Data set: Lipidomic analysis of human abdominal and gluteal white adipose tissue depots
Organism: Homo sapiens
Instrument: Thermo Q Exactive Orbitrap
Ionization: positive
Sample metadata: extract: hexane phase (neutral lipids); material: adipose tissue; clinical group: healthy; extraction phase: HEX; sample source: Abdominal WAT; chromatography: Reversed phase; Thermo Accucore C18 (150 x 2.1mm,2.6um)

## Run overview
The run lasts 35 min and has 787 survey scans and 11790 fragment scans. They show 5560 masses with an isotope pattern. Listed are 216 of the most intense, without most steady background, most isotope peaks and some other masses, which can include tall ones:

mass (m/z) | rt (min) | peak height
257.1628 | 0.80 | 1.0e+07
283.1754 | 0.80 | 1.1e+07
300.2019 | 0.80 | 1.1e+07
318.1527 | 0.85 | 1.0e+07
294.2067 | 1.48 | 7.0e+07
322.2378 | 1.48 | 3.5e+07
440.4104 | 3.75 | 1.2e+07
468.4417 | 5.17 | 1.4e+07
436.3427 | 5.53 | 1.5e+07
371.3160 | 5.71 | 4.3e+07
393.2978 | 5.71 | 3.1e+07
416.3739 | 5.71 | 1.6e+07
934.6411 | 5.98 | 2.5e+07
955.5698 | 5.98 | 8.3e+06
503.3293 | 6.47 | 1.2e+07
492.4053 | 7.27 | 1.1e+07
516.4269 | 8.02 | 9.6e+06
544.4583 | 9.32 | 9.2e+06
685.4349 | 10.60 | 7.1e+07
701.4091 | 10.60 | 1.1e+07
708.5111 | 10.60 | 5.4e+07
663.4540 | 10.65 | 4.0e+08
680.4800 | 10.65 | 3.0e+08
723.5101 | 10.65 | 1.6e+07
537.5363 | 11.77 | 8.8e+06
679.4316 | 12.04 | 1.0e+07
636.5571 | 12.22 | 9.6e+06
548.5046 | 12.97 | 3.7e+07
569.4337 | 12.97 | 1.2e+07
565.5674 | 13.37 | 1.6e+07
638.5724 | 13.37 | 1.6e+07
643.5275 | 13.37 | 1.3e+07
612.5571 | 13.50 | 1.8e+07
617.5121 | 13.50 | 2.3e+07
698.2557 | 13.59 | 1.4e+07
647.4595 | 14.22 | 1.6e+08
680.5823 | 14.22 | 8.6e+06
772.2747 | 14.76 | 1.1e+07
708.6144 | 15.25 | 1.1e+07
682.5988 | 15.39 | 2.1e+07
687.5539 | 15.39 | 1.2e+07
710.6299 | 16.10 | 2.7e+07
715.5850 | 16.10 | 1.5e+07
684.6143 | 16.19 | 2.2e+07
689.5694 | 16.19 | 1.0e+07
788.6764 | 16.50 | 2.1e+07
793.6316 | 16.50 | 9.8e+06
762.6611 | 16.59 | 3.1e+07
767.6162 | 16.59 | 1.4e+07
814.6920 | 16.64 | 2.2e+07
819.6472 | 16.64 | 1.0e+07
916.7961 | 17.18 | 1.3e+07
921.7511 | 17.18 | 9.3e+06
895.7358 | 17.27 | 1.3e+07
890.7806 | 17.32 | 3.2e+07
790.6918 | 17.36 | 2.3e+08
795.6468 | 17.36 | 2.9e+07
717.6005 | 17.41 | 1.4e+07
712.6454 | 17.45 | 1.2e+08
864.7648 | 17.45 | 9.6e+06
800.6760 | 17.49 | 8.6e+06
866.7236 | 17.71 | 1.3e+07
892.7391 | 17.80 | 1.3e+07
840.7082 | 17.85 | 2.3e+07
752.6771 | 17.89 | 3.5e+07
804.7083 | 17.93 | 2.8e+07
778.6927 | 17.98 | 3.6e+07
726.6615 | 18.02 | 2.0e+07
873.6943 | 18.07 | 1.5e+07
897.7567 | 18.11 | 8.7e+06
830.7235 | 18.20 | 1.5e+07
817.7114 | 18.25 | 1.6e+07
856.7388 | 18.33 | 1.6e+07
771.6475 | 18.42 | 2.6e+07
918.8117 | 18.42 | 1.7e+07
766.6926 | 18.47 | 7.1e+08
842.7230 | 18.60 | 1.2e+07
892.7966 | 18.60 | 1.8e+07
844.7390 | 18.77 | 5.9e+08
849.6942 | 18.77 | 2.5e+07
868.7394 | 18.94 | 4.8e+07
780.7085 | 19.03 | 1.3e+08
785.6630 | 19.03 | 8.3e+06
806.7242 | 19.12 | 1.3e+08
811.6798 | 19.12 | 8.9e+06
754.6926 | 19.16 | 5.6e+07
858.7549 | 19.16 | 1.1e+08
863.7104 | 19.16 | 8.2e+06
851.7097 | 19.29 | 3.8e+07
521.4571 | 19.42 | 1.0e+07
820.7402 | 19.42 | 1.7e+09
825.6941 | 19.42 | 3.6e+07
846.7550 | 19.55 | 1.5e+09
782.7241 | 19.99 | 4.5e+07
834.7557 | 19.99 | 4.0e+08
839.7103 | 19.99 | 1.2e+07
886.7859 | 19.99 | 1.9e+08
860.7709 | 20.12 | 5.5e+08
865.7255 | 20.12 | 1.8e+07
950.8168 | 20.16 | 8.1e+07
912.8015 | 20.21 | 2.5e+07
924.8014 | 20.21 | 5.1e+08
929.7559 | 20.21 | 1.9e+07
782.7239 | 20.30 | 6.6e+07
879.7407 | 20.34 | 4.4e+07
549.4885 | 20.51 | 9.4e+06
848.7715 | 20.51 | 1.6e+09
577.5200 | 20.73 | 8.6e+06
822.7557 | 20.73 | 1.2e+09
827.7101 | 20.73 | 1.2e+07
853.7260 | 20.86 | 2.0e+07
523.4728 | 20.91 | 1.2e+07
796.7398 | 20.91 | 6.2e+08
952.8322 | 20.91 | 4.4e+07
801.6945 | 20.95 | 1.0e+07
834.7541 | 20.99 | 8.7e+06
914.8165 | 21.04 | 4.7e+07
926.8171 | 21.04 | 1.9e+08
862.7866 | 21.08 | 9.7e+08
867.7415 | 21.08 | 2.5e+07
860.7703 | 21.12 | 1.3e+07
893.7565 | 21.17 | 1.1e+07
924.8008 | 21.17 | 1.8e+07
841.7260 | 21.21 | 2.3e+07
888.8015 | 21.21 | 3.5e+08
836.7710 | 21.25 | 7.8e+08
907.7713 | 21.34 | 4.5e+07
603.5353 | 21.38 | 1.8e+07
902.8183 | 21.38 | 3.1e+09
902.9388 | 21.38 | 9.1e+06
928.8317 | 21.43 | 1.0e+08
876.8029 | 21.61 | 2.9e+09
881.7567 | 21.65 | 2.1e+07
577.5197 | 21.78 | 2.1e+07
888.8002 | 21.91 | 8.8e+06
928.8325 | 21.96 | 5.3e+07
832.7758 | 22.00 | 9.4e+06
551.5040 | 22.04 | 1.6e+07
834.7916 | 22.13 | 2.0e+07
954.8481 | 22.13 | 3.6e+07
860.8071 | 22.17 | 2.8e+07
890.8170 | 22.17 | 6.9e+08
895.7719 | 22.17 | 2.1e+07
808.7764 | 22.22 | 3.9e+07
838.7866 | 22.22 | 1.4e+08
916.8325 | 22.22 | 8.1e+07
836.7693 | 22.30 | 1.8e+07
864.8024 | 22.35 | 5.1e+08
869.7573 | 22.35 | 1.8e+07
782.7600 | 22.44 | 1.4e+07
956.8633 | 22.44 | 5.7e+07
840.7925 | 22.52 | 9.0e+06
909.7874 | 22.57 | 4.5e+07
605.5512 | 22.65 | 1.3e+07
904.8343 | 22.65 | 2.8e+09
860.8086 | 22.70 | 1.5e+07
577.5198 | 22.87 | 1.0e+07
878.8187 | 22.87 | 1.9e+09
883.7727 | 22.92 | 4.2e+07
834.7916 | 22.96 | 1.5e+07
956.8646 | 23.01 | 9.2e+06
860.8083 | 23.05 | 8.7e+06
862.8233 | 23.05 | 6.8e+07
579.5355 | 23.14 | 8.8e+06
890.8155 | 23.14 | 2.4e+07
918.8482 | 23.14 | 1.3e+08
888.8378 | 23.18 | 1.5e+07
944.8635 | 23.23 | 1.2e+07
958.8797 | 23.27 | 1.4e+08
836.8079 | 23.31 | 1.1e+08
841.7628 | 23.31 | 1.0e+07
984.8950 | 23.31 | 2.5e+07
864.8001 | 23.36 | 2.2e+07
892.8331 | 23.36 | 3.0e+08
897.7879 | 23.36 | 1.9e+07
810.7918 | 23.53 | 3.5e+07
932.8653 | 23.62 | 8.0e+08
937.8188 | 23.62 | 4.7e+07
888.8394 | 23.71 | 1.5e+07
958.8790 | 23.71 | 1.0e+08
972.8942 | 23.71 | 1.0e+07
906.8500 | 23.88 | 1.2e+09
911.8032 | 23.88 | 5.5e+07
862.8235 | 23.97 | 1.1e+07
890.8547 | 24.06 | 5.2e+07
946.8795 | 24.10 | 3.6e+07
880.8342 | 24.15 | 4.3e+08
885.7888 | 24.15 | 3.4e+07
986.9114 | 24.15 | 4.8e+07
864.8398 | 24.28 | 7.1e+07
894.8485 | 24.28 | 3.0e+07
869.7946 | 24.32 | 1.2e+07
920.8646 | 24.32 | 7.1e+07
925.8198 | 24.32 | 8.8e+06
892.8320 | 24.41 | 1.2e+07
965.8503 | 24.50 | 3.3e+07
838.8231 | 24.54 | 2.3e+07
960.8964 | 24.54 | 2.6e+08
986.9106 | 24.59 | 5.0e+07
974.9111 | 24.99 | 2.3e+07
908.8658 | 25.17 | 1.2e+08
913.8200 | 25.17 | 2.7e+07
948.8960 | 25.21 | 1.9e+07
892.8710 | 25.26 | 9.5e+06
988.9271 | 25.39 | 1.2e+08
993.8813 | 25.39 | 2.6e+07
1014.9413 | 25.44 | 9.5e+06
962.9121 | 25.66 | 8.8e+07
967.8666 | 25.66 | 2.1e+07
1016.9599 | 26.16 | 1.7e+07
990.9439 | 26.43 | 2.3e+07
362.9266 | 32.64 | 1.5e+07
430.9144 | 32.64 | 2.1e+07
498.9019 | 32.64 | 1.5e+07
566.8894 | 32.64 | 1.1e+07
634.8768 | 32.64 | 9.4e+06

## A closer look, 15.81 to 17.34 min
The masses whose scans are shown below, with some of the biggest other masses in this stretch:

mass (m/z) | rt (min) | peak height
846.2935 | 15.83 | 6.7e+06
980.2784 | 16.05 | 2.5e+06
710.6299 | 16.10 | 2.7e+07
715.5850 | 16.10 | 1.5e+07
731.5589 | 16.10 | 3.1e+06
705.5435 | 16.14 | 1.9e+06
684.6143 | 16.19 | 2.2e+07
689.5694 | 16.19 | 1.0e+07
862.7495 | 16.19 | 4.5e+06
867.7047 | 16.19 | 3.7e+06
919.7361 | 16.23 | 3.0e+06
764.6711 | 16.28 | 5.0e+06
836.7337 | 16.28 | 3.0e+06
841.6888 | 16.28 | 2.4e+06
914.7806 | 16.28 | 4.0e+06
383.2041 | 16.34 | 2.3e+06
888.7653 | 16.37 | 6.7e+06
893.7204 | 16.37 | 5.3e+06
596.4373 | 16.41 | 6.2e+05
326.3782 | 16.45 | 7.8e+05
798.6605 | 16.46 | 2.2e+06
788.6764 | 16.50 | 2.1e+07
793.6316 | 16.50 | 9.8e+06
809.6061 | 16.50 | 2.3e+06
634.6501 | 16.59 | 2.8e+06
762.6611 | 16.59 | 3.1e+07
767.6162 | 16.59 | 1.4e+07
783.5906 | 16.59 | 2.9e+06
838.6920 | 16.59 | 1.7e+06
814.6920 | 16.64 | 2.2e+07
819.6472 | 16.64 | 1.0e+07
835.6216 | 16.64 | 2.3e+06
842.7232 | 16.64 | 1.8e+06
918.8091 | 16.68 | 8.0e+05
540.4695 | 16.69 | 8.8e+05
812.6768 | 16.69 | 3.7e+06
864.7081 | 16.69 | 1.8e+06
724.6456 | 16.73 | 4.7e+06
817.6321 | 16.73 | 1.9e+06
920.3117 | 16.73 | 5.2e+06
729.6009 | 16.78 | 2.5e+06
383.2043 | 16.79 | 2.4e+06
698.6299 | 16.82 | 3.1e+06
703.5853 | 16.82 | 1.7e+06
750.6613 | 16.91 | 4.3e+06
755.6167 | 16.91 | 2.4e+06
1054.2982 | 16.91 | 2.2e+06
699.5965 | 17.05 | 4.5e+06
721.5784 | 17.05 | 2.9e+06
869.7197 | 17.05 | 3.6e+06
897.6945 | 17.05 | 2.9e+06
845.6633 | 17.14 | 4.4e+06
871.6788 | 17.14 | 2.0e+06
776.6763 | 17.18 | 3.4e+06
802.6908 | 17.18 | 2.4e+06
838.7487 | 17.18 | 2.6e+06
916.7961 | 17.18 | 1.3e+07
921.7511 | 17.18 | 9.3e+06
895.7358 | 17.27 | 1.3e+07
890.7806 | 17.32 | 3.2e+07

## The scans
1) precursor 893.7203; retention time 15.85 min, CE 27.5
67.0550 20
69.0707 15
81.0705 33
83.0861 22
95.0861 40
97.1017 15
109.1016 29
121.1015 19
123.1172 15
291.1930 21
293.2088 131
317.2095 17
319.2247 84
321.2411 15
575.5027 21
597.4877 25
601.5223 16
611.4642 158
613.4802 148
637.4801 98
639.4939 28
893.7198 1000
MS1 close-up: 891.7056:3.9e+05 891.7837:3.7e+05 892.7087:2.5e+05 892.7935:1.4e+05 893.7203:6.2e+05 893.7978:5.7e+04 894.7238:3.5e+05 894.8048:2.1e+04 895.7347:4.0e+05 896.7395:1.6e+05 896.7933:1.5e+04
The ion is C55H98NaO7+.

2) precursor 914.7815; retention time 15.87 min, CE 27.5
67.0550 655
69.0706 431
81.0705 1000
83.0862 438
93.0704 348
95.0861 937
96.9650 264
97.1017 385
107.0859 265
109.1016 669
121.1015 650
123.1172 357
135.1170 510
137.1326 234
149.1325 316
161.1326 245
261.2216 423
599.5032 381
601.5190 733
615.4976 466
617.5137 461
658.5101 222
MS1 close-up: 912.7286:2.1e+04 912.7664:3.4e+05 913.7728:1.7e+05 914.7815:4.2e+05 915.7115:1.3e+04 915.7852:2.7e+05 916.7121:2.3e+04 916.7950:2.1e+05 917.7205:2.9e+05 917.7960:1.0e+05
Likely formula C57H100O7 ([M+NH4]+, ion C57H104NO7+).
Fragment ions:
- 261.2216: C18H29O+
- 161.1326: C12H17+
- 149.1325: C11H17+
- 137.1326: C10H17+
- 123.1172: C9H15+
- 109.1016: C8H13+
- 107.0859: C8H11+
- 97.1017: C7H13+
- 95.0861: C7H11+
- 93.0704: C7H9+
- 83.0862: C6H11+
- 81.0705: C6H9+
- 69.0706: C5H9+
- 67.0550: C5H7+

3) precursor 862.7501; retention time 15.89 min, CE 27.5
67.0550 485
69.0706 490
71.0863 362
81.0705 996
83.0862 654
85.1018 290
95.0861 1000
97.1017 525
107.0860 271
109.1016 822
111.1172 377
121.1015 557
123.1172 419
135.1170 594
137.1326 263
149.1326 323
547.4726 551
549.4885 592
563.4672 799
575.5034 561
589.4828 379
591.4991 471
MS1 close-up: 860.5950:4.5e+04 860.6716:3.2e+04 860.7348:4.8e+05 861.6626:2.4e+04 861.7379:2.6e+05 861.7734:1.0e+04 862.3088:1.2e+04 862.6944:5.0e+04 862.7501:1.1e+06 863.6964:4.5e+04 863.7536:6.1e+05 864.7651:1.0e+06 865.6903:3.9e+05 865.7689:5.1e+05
Likely formula C53H96O7 ([M+NH4]+, ion C53H100NO7+).
Fragment ions:
- 591.4991: C37H67O5+
- 549.4885: C35H65O4+
- 547.4726: C35H63O4+
- 149.1326: C11H17+
- 137.1326: C10H17+
- 123.1172: C9H15+
- 111.1172: C8H15+
- 109.1016: C8H13+
- 107.0860: C8H11+
- 97.1017: C7H13+
- 95.0861: C7H11+
- 85.1018: C6H13+
- 83.0862: C6H11+
- 81.0705: C6H9+
- 71.0863: C5H11+
- 69.0706: C5H9+
- 67.0550: C5H7+

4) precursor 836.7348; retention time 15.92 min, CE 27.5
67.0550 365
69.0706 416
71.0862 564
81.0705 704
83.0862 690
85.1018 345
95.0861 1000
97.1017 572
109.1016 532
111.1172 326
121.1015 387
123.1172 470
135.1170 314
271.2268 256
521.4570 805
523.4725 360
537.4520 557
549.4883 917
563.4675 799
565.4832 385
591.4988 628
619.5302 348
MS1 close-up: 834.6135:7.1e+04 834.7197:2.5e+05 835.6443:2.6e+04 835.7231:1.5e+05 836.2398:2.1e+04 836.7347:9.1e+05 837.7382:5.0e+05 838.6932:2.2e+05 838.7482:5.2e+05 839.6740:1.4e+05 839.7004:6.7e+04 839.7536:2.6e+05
Best ion formula, uncertain: C51H98NO7+.
Fragment ions:
- 619.5302: C39H71O5+
- 591.4988: C37H67O5+
- 565.4832: C35H65O5+
- 563.4675: C35H63O5+
- 549.4883: C35H65O4+
- 537.4520: C33H61O5+
- 523.4725: C33H63O4+
- 521.4570: C33H61O4+
- 123.1172: C9H15+
- 111.1172: C8H15+
- 109.1016: C8H13+
- 97.1017: C7H13+
- 95.0861: C7H11+
- 85.1018: C6H13+
- 83.0862: C6H11+
- 81.0705: C6H9+
- 71.0862: C5H11+
- 69.0706: C5H9+
- 67.0550: C5H7+

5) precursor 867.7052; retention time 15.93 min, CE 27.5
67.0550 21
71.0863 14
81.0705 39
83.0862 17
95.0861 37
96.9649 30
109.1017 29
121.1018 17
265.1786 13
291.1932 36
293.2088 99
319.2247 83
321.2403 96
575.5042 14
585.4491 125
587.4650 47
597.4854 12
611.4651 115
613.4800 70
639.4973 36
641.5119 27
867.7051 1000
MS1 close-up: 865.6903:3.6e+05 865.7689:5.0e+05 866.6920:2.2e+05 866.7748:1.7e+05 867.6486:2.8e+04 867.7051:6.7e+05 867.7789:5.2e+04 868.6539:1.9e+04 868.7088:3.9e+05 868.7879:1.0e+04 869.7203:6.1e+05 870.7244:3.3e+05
Comes out with scan 3, and together they fit one molecule, C53H96O7, as [M+NH4]+ there and [M+Na]+ here. That would make the ion C53H96NaO7+.
Fragment ions:
- 867.7051: C53H96NaO7+ (precursor)
- 641.5119: C39H70NaO5+
- 639.4973: C39H68NaO5+
- 611.4651: C37H64NaO5+
- 587.4650: C35H64NaO5+
- 321.2403: C18H34NaO3+
- 319.2247: C18H32NaO3+
- 265.1786: C14H26NaO3+
- 109.1017: C8H13+
- 95.0861: C7H11+
- 83.0862: C6H11+
- 81.0705: C6H9+
- 71.0863: C5H11+
- 67.0550: C5H7+

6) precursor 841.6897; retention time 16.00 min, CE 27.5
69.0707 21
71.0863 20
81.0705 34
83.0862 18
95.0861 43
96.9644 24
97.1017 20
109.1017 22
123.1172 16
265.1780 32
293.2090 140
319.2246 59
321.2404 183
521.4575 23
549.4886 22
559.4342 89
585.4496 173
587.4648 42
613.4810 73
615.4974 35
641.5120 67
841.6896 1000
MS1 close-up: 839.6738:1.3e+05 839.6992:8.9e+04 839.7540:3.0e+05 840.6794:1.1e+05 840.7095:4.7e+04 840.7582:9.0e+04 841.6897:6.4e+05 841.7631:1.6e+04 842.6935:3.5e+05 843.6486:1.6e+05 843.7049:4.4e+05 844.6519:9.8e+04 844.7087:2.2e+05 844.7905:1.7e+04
Best ion formula, uncertain: C51H94NaO7+.
Fragment ions:
- 841.6896: C51H94NaO7+ (precursor)
- 641.5120: C39H70NaO5+
- 615.4974: C37H68NaO5+
- 613.4810: C37H66NaO5+
- 585.4496: C35H62NaO5+
- 559.4342: C33H60NaO5+
- 321.2404: C18H34NaO3+
- 319.2246: C18H32NaO3+
- 293.2090: C16H30NaO3+
- 265.1780: C14H26NaO3+
- 123.1172: C9H15+
- 109.1017: C8H13+
- 97.1017: C7H13+
- 95.0861: C7H11+
- 83.0862: C6H11+
- 81.0705: C6H9+
- 71.0863: C5H11+
- 69.0707: C5H9+

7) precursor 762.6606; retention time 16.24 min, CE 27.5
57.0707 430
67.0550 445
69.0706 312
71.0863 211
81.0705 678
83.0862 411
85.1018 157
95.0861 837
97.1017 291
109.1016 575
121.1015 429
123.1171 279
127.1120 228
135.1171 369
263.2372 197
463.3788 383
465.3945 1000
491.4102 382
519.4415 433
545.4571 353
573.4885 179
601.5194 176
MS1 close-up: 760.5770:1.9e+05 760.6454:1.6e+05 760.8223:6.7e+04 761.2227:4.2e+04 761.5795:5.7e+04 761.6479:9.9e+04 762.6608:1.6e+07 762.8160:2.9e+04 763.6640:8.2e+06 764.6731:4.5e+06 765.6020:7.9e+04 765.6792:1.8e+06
[M+NH4]+ of TG 44:3, C47H84O6 (rule-based lipid annotation).
Fragment ions:
- 601.5194: C39H69O4+
- 573.4885: C37H65O4+
- 545.4571: C35H61O4+
- 519.4415: C33H59O4+
- 491.4102: C31H55O4+
- 465.3945: C29H53O4+
- 463.3788: C29H51O4+
- 263.2372: C18H31O+
- 127.1120: C8H15O+
- 123.1171: C9H15+
- 109.1016: C8H13+
- 97.1017: C7H13+
- 95.0861: C7H11+
- 85.1018: C6H13+
- 83.0862: C6H11+
- 81.0705: C6H9+
- 71.0863: C5H11+
- 69.0706: C5H9+
- 67.0550: C5H7+
- 57.0707: C4H9+

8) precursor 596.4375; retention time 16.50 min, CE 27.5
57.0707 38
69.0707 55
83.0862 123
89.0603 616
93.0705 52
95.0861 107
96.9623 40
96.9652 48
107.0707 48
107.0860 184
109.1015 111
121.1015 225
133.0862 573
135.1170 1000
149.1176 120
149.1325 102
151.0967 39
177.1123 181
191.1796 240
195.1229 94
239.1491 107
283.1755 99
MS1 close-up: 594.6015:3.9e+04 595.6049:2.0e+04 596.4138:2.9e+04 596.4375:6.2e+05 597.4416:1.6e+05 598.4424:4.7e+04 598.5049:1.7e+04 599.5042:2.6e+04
Best ion formula, uncertain: C30H62NO10+.
Fragment ions:
- 283.1755: C12H27O7+
- 239.1491: C10H23O6+
- 195.1229: C8H19O5+
- 191.1796: C14H23+
- 177.1123: C8H17O4+
- 149.1325: C11H17+
- 149.1176: C7H17O3+
- 133.0862: C6H13O3+
- 109.1015: C8H13+
- 107.0860: C8H11+
- 107.0707: C4H11O3+
- 95.0861: C7H11+
- 93.0705: C7H9+
- 89.0603: C4H9O2+
- 83.0862: C6H11+
- 69.0707: C5H9+

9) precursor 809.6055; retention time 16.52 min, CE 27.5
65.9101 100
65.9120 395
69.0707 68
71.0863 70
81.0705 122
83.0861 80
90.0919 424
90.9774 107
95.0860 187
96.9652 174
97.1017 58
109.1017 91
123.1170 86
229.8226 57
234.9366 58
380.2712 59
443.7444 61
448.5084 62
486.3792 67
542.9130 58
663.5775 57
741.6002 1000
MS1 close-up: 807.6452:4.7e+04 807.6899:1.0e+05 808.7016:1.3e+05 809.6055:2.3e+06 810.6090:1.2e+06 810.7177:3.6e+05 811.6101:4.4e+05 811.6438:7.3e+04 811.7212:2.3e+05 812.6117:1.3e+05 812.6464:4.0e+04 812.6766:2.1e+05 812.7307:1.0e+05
The ion is C49H86KO6+. This ion alone may not settle the call.

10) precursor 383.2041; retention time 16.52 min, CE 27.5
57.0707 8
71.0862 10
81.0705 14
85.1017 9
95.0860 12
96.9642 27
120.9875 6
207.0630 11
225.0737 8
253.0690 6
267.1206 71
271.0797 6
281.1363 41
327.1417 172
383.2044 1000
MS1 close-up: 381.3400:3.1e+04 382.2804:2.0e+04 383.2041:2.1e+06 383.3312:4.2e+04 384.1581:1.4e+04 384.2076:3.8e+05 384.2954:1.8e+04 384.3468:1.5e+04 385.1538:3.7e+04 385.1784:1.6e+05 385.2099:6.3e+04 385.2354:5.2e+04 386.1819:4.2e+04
[M+Na]+ of C18H32O7, probably Tributyl citrate, CCCCOC(=O)CC(O)(CC(=O)OCCCC)C(=O)OCCCC.
Candidates for C18H32O7 [M+Na]+, with the chance of each:
- Tributyl citrate, CCCCOC(=O)CC(O)(CC(=O)OCCCC)C(=O)OCCCC, p=89%
- tris(2-methylpropyl) 2-hydroxypropane-1,2,3-tricarboxylate, CC(C)COC(=O)CC(O)(CC(=O)OCC(C)C)C(=O)OCC(C)C, p=6%
- not listed, p=5%
Fragment ions:
- 383.2044: C18H32NaO7+ (precursor)
- 327.1417: C14H24NaO7+ (C4H8 lost)
- 281.1363: C13H22NaO5+
- 267.1206: C12H20NaO5+
- 225.0737: C9H14NaO5+
- 207.0630: C9H12NaO4+
- 95.0860: C7H11+
- 85.1017: C6H13+
- 81.0705: C6H9+
- 71.0862: C5H11+
- 57.0707: C4H9+

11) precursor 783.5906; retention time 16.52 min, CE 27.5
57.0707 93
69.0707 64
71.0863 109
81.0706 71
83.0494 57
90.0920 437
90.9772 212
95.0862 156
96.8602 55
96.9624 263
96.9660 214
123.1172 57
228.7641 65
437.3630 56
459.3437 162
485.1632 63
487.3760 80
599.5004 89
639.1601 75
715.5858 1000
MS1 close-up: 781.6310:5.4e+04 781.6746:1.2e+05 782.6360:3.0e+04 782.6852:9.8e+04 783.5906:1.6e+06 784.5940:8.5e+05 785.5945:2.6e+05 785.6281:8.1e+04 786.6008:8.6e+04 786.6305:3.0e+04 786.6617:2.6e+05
This mass peaks at the same time as that of scan 7, and the two masses fit one molecule, C47H84O6, as [M+NH4]+ there and [M+K]+ here. So this ion is probably C47H84KO6+.

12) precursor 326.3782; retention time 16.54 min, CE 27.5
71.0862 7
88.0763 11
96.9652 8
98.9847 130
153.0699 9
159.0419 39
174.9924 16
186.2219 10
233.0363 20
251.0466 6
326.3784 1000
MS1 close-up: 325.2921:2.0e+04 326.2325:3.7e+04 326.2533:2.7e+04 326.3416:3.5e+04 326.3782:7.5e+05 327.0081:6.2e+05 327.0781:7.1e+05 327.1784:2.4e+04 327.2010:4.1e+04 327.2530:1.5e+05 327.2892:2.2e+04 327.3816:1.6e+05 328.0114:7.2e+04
Best ion formula, uncertain: C22H48N+.

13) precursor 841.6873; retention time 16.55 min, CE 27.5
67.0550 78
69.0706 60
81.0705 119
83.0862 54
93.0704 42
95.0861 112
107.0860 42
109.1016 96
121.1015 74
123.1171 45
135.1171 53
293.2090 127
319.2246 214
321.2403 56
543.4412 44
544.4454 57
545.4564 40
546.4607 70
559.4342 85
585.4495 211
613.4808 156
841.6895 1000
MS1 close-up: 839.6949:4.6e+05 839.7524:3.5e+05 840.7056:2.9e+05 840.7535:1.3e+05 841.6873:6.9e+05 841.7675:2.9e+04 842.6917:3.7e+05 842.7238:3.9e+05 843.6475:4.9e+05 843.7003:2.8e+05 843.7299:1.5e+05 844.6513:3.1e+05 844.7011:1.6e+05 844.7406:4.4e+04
Best ion formula, uncertain: C51H94NaO7+.
Fragment ions:
- 841.6895: C51H94NaO7+ (precursor)
- 613.4808: C37H66NaO5+
- 585.4495: C35H62NaO5+
- 559.4342: C33H60NaO5+
- 545.4564: C33H62NaO4+
- 321.2403: C18H34NaO3+
- 319.2246: C18H32NaO3+
- 293.2090: C16H30NaO3+
- 123.1171: C9H15+
- 109.1016: C8H13+
- 107.0860: C8H11+
- 95.0861: C7H11+
- 93.0704: C7H9+
- 83.0862: C6H11+
- 81.0705: C6H9+
- 69.0706: C5H9+
- 67.0550: C5H7+

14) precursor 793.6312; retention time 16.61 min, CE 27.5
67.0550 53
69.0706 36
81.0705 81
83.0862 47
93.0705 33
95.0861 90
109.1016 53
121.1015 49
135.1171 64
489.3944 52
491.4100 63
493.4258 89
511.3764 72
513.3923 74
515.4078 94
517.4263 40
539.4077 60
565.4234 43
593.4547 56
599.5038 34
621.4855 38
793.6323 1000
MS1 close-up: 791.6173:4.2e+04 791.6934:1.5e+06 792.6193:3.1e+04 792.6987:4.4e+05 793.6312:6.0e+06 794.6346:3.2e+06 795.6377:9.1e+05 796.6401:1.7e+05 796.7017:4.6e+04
Comes out with scan 9, and together they fit one molecule, C49H86O6, as [M+K]+ there and [M+Na]+ here. That would make the ion C49H86NaO6+.
Fragment ions:
- 793.6323: C49H86NaO6+ (precursor)
- 593.4547: C37H62NaO4+
- 565.4234: C35H58NaO4+
- 539.4077: C33H56NaO4+
- 515.4078: C31H56NaO4+
- 513.3923: C31H54NaO4+
- 511.3764: C31H52NaO4+
- 109.1016: C8H13+
- 95.0861: C7H11+
- 93.0705: C7H9+
- 83.0862: C6H11+
- 81.0705: C6H9+
- 69.0706: C5H9+
- 67.0550: C5H7+

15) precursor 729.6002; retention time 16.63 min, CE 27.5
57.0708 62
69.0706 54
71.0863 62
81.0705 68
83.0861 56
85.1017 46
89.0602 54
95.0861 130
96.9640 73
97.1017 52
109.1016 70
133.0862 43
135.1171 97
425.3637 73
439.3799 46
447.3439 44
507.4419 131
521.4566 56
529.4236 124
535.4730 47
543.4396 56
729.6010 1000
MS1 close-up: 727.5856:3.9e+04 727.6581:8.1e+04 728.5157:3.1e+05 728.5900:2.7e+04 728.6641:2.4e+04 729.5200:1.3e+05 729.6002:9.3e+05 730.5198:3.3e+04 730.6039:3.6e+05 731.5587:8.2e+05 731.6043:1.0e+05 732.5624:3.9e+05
Best ion formula, uncertain: C44H82NaO6+.
Fragment ions:
- 729.6010: C44H82NaO6+ (precursor)
- 543.4396: C33H60NaO4+
- 529.4236: C32H58NaO4+
- 521.4566: C31H62NaO4+
- 439.3799: C27H51O4+
- 425.3637: C26H49O4+
- 109.1016: C8H13+
- 97.1017: C7H13+
- 95.0861: C7H11+
- 85.1017: C6H13+
- 83.0861: C6H11+
- 81.0705: C6H9+
- 71.0863: C5H11+
- 69.0706: C5H9+
- 57.0708: C4H9+

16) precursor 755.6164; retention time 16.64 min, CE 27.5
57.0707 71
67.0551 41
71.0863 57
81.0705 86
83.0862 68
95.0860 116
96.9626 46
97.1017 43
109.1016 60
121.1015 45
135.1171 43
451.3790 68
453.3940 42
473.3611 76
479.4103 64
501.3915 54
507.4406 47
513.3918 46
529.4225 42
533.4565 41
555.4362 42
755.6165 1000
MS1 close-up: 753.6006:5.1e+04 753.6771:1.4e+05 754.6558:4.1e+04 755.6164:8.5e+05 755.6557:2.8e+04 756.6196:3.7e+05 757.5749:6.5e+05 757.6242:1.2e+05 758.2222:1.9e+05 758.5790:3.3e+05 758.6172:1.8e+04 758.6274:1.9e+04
Likely formula C46H84O6 ([M+Na]+, ion C46H84NaO6+).
Fragment ions:
- 755.6165: C46H84NaO6+ (precursor)
- 533.4565: C32H62NaO4+
- 513.3918: C31H54NaO4+
- 507.4406: C30H60NaO4+
- 473.3611: C28H50NaO4+
- 453.3940: C26H54NaO4+
- 109.1016: C8H13+
- 97.1017: C7H13+
- 95.0860: C7H11+
- 83.0862: C6H11+
- 81.0705: C6H9+
- 71.0863: C5H11+
- 67.0551: C5H7+
- 57.0707: C4H9+

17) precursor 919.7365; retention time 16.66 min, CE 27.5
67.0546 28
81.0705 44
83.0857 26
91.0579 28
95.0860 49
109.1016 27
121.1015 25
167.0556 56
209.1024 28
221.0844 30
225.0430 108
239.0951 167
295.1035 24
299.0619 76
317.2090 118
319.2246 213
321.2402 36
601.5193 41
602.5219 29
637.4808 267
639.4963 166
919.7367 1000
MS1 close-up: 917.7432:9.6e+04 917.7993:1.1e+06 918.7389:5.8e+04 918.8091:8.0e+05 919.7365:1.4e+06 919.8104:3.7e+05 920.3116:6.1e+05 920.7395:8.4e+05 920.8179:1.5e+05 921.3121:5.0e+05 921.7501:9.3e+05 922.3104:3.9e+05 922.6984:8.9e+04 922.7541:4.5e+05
This mass peaks at the same time as that of scan 2, and the two masses fit one molecule, C57H100O7, as [M+NH4]+ there and [M+Na]+ here. The ion is then C57H100NaO7+.
Fragment ions:
- 919.7367: C57H100NaO7+ (precursor)
- 639.4963: C39H68NaO5+
- 637.4808: C39H66NaO5+
- 601.5193: C37H70NaO4+
- 321.2402: C18H34NaO3+
- 319.2246: C18H32NaO3+
- 317.2090: C18H30NaO3+
- 209.1024: C8H17O6+
- 167.0556: C5H11O6+
- 109.1016: C8H13+
- 95.0860: C7H11+
- 83.0857: C6H11+
- 81.0705: C6H9+
- 67.0546: C5H7+

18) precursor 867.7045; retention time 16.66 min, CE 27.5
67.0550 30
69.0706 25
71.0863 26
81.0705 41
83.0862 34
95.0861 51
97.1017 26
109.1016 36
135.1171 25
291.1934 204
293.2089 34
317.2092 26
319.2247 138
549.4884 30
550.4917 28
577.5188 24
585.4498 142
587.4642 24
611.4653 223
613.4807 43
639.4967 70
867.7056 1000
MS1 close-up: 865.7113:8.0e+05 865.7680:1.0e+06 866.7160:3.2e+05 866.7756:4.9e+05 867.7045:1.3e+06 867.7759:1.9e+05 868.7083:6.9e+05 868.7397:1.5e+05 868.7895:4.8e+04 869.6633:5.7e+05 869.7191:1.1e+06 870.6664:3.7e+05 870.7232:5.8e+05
This mass peaks at the same time as that of scan 3, and together they fit one molecule, C53H96O7, as [M+NH4]+ there and [M+Na]+ here. So this ion is probably C53H96NaO7+.
Fragment ions:
- 867.7056: C53H96NaO7+ (precursor)
- 639.4967: C39H68NaO5+
- 613.4807: C37H66NaO5+
- 611.4653: C37H64NaO5+
- 585.4498: C35H62NaO5+
- 577.5188: C35H70NaO4+
- 319.2247: C18H32NaO3+
- 317.2092: C18H30NaO3+
- 293.2089: C16H30NaO3+
- 291.1934: C16H28NaO3+
- 109.1016: C8H13+
- 97.1017: C7H13+
- 95.0861: C7H11+
- 83.0862: C6H11+
- 81.0705: C6H9+
- 71.0863: C5H11+
- 69.0706: C5H9+
- 67.0550: C5H7+

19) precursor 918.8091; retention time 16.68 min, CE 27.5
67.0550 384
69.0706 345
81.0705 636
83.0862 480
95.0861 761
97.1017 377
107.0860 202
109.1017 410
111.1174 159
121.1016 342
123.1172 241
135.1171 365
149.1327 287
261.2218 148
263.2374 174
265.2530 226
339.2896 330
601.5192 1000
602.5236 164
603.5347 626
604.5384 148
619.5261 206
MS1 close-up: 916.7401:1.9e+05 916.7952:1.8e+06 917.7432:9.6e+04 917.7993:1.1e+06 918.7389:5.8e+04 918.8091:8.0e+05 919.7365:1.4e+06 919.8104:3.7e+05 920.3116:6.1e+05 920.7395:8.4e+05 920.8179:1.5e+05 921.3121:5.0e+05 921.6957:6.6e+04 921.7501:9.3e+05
Best ion formula, uncertain: C57H108NO7+.
Fragment ions:
- 339.2896: C21H39O3+
- 265.2530: C18H33O+
- 263.2374: C18H31O+
- 261.2218: C18H29O+
- 149.1327: C11H17+
- 123.1172: C9H15+
- 111.1174: C8H15+
- 109.1017: C8H13+
- 107.0860: C8H11+
- 97.1017: C7H13+
- 95.0861: C7H11+
- 83.0862: C6H11+
- 81.0705: C6H9+
- 69.0706: C5H9+
- 67.0550: C5H7+

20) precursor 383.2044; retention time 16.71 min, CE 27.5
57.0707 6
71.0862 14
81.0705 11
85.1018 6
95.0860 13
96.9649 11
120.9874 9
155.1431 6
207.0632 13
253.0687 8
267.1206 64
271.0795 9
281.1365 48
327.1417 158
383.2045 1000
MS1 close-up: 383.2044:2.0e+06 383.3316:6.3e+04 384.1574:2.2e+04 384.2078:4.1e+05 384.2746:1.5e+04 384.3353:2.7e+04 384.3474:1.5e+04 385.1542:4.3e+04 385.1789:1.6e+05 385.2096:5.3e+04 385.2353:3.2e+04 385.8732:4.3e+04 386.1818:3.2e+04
[M+Na]+ of C18H32O7, probably Tributyl citrate, CCCCOC(=O)CC(O)(CC(=O)OCCCC)C(=O)OCCCC.
Candidates for C18H32O7 [M+Na]+, with the chance of each:
- Tributyl citrate, CCCCOC(=O)CC(O)(CC(=O)OCCCC)C(=O)OCCCC, p=89%
- tris(2-methylpropyl) 2-hydroxypropane-1,2,3-tricarboxylate, CC(C)COC(=O)CC(O)(CC(=O)OCC(C)C)C(=O)OCC(C)C, p=6%
- not listed, p=5%
Fragment ions:
- 383.2045: C18H32NaO7+ (precursor)
- 327.1417: C14H24NaO7+ (C4H8 lost)
- 281.1365: C13H22NaO5+
- 271.0795: C10H16NaO7+
- 267.1206: C12H20NaO5+
- 253.0687: C10H14NaO6+
- 207.0632: C9H12NaO4+
- 95.0860: C7H11+
- 81.0705: C6H9+
- 71.0862: C5H11+
- 57.0707: C4H9+

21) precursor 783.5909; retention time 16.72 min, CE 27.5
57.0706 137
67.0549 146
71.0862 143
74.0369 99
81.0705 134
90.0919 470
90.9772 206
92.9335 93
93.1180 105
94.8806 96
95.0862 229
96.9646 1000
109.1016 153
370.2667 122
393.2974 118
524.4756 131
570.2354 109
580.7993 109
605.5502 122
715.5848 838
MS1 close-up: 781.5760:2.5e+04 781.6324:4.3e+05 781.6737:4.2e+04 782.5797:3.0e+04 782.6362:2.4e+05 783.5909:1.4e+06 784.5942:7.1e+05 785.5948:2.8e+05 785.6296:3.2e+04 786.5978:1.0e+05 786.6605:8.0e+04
This mass peaks at the same time as that of scan 7, and together they fit one molecule, C47H84O6, as [M+NH4]+ there and [M+K]+ here. So this ion is probably C47H84KO6+.

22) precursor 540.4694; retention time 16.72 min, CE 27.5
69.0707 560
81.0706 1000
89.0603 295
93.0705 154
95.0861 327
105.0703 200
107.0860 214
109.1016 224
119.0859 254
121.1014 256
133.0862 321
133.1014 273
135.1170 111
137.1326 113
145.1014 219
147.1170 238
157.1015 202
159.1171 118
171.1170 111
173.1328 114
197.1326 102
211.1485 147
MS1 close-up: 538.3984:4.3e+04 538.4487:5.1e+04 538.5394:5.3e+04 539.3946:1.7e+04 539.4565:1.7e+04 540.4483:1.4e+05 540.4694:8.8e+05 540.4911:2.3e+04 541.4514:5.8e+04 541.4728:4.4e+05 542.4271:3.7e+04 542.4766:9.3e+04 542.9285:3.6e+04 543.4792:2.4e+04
Low-mass fragments fit 173.1328 C13H17+, 171.1170 C13H15+, 159.1171 C12H15+, 157.1015 C12H13+, 147.1170 C11H15+, 145.1014 C11H13+, 137.1326 C10H17+, 133.1014 C10H13+, 133.0862 C6H13O3+, 119.0859 C9H11+, 109.1016 C8H13+, 107.0860 C8H11+, 105.0703 C8H9+, 95.0861 C7H11+, 93.0705 C7H9+, 89.0603 C4H9O2+, 81.0706 C6H9+, 69.0707 C5H9+.

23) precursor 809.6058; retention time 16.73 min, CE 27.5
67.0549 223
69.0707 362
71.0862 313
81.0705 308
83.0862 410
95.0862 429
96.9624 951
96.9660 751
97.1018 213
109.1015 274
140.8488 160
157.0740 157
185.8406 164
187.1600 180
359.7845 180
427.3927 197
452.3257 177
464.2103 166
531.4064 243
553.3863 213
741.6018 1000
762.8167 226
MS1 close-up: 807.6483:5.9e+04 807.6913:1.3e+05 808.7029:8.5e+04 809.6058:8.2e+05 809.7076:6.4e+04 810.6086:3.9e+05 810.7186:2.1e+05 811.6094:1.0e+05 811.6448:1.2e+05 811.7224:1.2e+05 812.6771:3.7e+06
The ion is C49H86KO6+. This ion alone may not settle the call.

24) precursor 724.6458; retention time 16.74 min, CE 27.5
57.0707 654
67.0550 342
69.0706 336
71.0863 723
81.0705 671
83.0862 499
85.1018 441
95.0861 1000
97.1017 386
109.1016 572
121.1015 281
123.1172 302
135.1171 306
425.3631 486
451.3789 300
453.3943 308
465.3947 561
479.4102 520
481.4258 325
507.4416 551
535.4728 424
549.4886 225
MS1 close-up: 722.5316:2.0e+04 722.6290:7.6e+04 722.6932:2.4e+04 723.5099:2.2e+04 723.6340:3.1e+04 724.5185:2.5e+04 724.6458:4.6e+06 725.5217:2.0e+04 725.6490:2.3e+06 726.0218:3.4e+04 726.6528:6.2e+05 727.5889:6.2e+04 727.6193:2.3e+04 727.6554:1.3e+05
[M+NH4]+ of TG 41:1, C44H82O6 (rule-based lipid annotation).
Fragment ions:
- 549.4886: C35H65O4+
- 535.4728: C34H63O4+
- 507.4416: C32H59O4+
- 481.4258: C30H57O4+
- 479.4102: C30H55O4+
- 465.3947: C29H53O4+
- 453.3943: C28H53O4+
- 451.3789: C28H51O4+
- 425.3631: C26H49O4+
- 123.1172: C9H15+
- 109.1016: C8H13+
- 97.1017: C7H13+
- 95.0861: C7H11+
- 85.1018: C6H13+
- 83.0862: C6H11+
- 81.0705: C6H9+
- 71.0863: C5H11+
- 69.0706: C5H9+
- 67.0550: C5H7+
- 57.0707: C4H9+

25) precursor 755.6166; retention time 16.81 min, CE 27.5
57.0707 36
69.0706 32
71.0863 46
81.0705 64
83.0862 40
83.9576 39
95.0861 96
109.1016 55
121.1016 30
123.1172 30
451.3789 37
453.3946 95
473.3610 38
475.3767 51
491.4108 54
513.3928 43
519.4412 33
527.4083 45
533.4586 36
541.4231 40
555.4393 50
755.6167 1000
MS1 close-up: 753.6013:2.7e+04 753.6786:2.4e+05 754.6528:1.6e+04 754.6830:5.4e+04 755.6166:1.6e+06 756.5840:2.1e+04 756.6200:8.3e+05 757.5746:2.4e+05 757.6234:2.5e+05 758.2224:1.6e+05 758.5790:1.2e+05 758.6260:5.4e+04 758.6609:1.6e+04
Likely formula C46H84O6 ([M+Na]+, ion C46H84NaO6+). Likely class: Glycerolipids.
Fragment ions:
- 755.6167: C46H84NaO6+ (precursor)
- 555.4393: C34H60NaO4+
- 541.4231: C33H58NaO4+
- 533.4586: C34H61O4+
- 527.4083: C32H56NaO4+
- 513.3928: C31H54NaO4+
- 475.3767: C28H52NaO4+
- 473.3610: C28H50NaO4+
- 123.1172: C9H15+
- 109.1016: C8H13+
- 95.0861: C7H11+
- 83.0862: C6H11+
- 81.0705: C6H9+
- 71.0863: C5H11+
- 69.0706: C5H9+
- 57.0707: C4H9+

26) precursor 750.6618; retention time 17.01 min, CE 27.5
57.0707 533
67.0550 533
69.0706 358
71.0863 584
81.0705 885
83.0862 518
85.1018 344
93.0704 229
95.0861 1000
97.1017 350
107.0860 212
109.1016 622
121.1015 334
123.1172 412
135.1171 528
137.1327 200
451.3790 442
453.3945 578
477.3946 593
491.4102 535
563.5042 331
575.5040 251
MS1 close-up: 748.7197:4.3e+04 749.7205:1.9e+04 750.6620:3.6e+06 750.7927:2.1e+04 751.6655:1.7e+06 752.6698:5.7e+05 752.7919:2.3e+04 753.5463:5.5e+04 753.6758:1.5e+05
This mass peaks at the same time as that of scan 16, and together they fit one molecule, C46H84O6, as [M+Na]+ there and [M+NH4]+ here. Level 3: TG 43:2 | C46H84O6 | [M+NH4]+.
Fragment ions:
- 575.5040: C37H67O4+
- 563.5042: C36H67O4+
- 491.4102: C31H55O4+
- 477.3946: C30H53O4+
- 453.3945: C28H53O4+
- 451.3790: C28H51O4+
- 137.1327: C10H17+
- 123.1172: C9H15+
- 109.1016: C8H13+
- 107.0860: C8H11+
- 97.1017: C7H13+
- 95.0861: C7H11+
- 93.0704: C7H9+
- 85.1018: C6H13+
- 83.0862: C6H11+
- 81.0705: C6H9+
- 71.0863: C5H11+
- 69.0706: C5H9+
- 67.0550: C5H7+
- 57.0707: C4H9+

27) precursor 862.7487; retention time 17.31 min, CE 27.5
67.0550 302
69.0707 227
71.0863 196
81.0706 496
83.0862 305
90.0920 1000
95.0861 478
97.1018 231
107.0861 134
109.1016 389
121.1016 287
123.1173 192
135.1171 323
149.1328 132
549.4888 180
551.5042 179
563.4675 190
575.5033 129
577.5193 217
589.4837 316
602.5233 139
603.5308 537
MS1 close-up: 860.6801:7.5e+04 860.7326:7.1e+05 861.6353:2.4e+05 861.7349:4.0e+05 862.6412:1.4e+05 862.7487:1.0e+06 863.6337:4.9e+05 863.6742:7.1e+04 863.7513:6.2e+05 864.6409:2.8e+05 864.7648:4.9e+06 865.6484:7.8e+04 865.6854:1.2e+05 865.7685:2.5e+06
Best ion formula, uncertain: C53H100NO7+.
Fragment ions:
- 589.4837: C37H65O5+
- 563.4675: C35H63O5+
- 551.5042: C35H67O4+
- 549.4888: C35H65O4+
- 149.1328: C11H17+
- 123.1173: C9H15+
- 109.1016: C8H13+
- 107.0861: C8H11+
- 97.1018: C7H13+
- 95.0861: C7H11+
- 83.0862: C6H11+
- 81.0706: C6H9+
- 71.0863: C5H11+
- 69.0707: C5H9+
- 67.0550: C5H7+

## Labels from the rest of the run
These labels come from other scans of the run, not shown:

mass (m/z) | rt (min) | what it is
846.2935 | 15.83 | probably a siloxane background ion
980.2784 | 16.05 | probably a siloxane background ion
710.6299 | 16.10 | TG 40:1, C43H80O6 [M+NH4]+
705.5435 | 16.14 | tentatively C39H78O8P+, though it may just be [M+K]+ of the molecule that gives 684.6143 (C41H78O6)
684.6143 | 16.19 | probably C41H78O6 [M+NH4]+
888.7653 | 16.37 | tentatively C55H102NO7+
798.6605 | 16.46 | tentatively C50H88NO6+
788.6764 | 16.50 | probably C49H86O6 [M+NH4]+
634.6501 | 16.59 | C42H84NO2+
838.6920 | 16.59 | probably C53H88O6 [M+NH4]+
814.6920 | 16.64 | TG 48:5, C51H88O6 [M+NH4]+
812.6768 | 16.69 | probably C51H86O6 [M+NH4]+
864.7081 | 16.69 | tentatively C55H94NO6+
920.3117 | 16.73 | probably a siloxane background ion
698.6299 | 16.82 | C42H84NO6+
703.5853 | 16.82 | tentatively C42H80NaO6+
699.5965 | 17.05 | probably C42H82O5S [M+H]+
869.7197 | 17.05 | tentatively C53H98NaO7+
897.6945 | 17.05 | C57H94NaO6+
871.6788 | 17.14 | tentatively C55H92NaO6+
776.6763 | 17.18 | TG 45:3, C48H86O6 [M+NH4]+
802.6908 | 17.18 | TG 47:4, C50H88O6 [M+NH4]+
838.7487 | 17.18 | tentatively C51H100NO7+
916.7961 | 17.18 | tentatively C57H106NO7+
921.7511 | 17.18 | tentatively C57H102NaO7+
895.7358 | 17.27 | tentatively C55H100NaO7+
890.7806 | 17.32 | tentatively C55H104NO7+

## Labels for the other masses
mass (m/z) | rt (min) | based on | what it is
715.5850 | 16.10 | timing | probably [M+Na]+ of the molecule that gives 710.6299 (TG 40:1)
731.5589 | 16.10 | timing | probably [M+K]+ of the molecule that gives 710.6299 (TG 40:1)
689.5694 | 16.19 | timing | probably [M+Na]+ of the molecule that gives 684.6143 (C41H78O6)
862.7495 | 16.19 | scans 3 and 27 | probably C53H96O7 [M+NH4]+
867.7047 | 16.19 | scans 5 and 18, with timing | probably [M+Na]+ of the molecule that gives 862.7495 (C53H96O7)
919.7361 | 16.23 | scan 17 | tentatively C57H100NaO7+
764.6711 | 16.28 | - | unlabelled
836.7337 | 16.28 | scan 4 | tentatively C51H98NO7+
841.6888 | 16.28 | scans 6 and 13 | tentatively C51H94NaO7+
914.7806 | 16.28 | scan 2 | probably C57H100O7 [M+NH4]+
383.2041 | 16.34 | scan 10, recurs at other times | likely Tributyl citrate, C18H32O7 [M+Na]+, usually a lab contaminant (perhaps background, or a peak's tail)
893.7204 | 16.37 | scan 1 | probably C55H98NaO7+
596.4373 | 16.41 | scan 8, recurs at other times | tentatively C30H62NO10+ (perhaps background, or a peak's tail)
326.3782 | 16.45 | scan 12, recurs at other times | tentatively C22H48N+ (perhaps background, or a peak's tail)
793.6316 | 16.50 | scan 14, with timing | probably [M+Na]+ of the molecule that gives 788.6764 (C49H86O6)
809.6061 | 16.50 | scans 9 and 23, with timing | probably [M+K]+ of the molecule that gives 788.6764 (C49H86O6)
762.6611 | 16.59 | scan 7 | TG 44:3, C47H84O6 [M+NH4]+
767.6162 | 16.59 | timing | probably [M+Na]+ of the molecule that gives 762.6611 (TG 44:3)
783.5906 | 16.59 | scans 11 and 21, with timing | probably [M+K]+ of the molecule that gives 762.6611 (TG 44:3)
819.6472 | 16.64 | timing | probably [M+Na]+ of the molecule that gives 814.6920 (TG 48:5)
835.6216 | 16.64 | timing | probably [M+K]+ of the molecule that gives 814.6920 (TG 48:5)
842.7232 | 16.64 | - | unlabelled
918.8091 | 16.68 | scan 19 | tentatively C57H108NO7+
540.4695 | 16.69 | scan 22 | unlabelled
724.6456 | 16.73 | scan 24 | TG 41:1, C44H82O6 [M+NH4]+
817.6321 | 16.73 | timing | probably [M+Na]+ of the molecule that gives 812.6768 (C51H86O6)
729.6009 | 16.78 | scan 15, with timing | probably [M+Na]+ of the molecule that gives 724.6456 (TG 41:1)
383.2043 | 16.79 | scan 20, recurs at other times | likely Tributyl citrate, C18H32O7 [M+Na]+, usually a lab contaminant (perhaps background, or a peak's tail)
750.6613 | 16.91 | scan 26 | TG 43:2, C46H84O6 [M+NH4]+
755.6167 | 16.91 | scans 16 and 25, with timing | probably [M+Na]+ of the molecule that gives 750.6613 (TG 43:2)
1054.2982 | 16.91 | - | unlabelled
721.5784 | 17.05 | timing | probably [M+Na]+ of the molecule that gives 699.5965 (C42H82O5S)
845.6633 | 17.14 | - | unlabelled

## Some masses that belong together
- At 16.10 min, 3 masses probably come from one molecule, TG 40:1 (C43H80O6): 710.6299 [M+NH4]+, 715.5850 [M+Na]+ and 731.5589 [M+K]+.
- At 16.19 min, 2 masses probably come from one molecule, C53H96O7: 862.7495 [M+NH4]+ and 867.7047 [M+Na]+.
- At 16.19 min, 2 masses probably come from one molecule, C41H78O6: 684.6143 [M+NH4]+ and 689.5694 [M+Na]+.
- At 16.50 min, 3 masses probably come from one molecule, C49H86O6: 788.6764 [M+NH4]+, 793.6316 [M+Na]+ and 809.6061 [M+K]+.
- At 16.59 min, 3 masses probably come from one molecule, TG 44:3 (C47H84O6): 762.6611 [M+NH4]+, 767.6162 [M+Na]+ and 783.5906 [M+K]+.
- At 16.64 min, 3 masses probably come from one molecule, TG 48:5 (C51H88O6): 814.6920 [M+NH4]+, 819.6472 [M+Na]+ and 835.6216 [M+K]+.
- At 16.69 min, 2 masses probably come from one molecule, C51H86O6: 812.6768 [M+NH4]+ and 817.6321 [M+Na]+.
- At 16.73 min, 2 masses probably come from one molecule, TG 41:1 (C44H82O6): 724.6456 [M+NH4]+ and 729.6009 [M+Na]+.
- At 16.91 min, 2 masses probably come from one molecule, TG 43:2 (C46H84O6): 750.6613 [M+NH4]+ and 755.6167 [M+Na]+.
- At 17.05 min, 2 masses probably come from one molecule, C42H82O5S: 699.5965 [M+H]+ and 721.5784 [M+Na]+.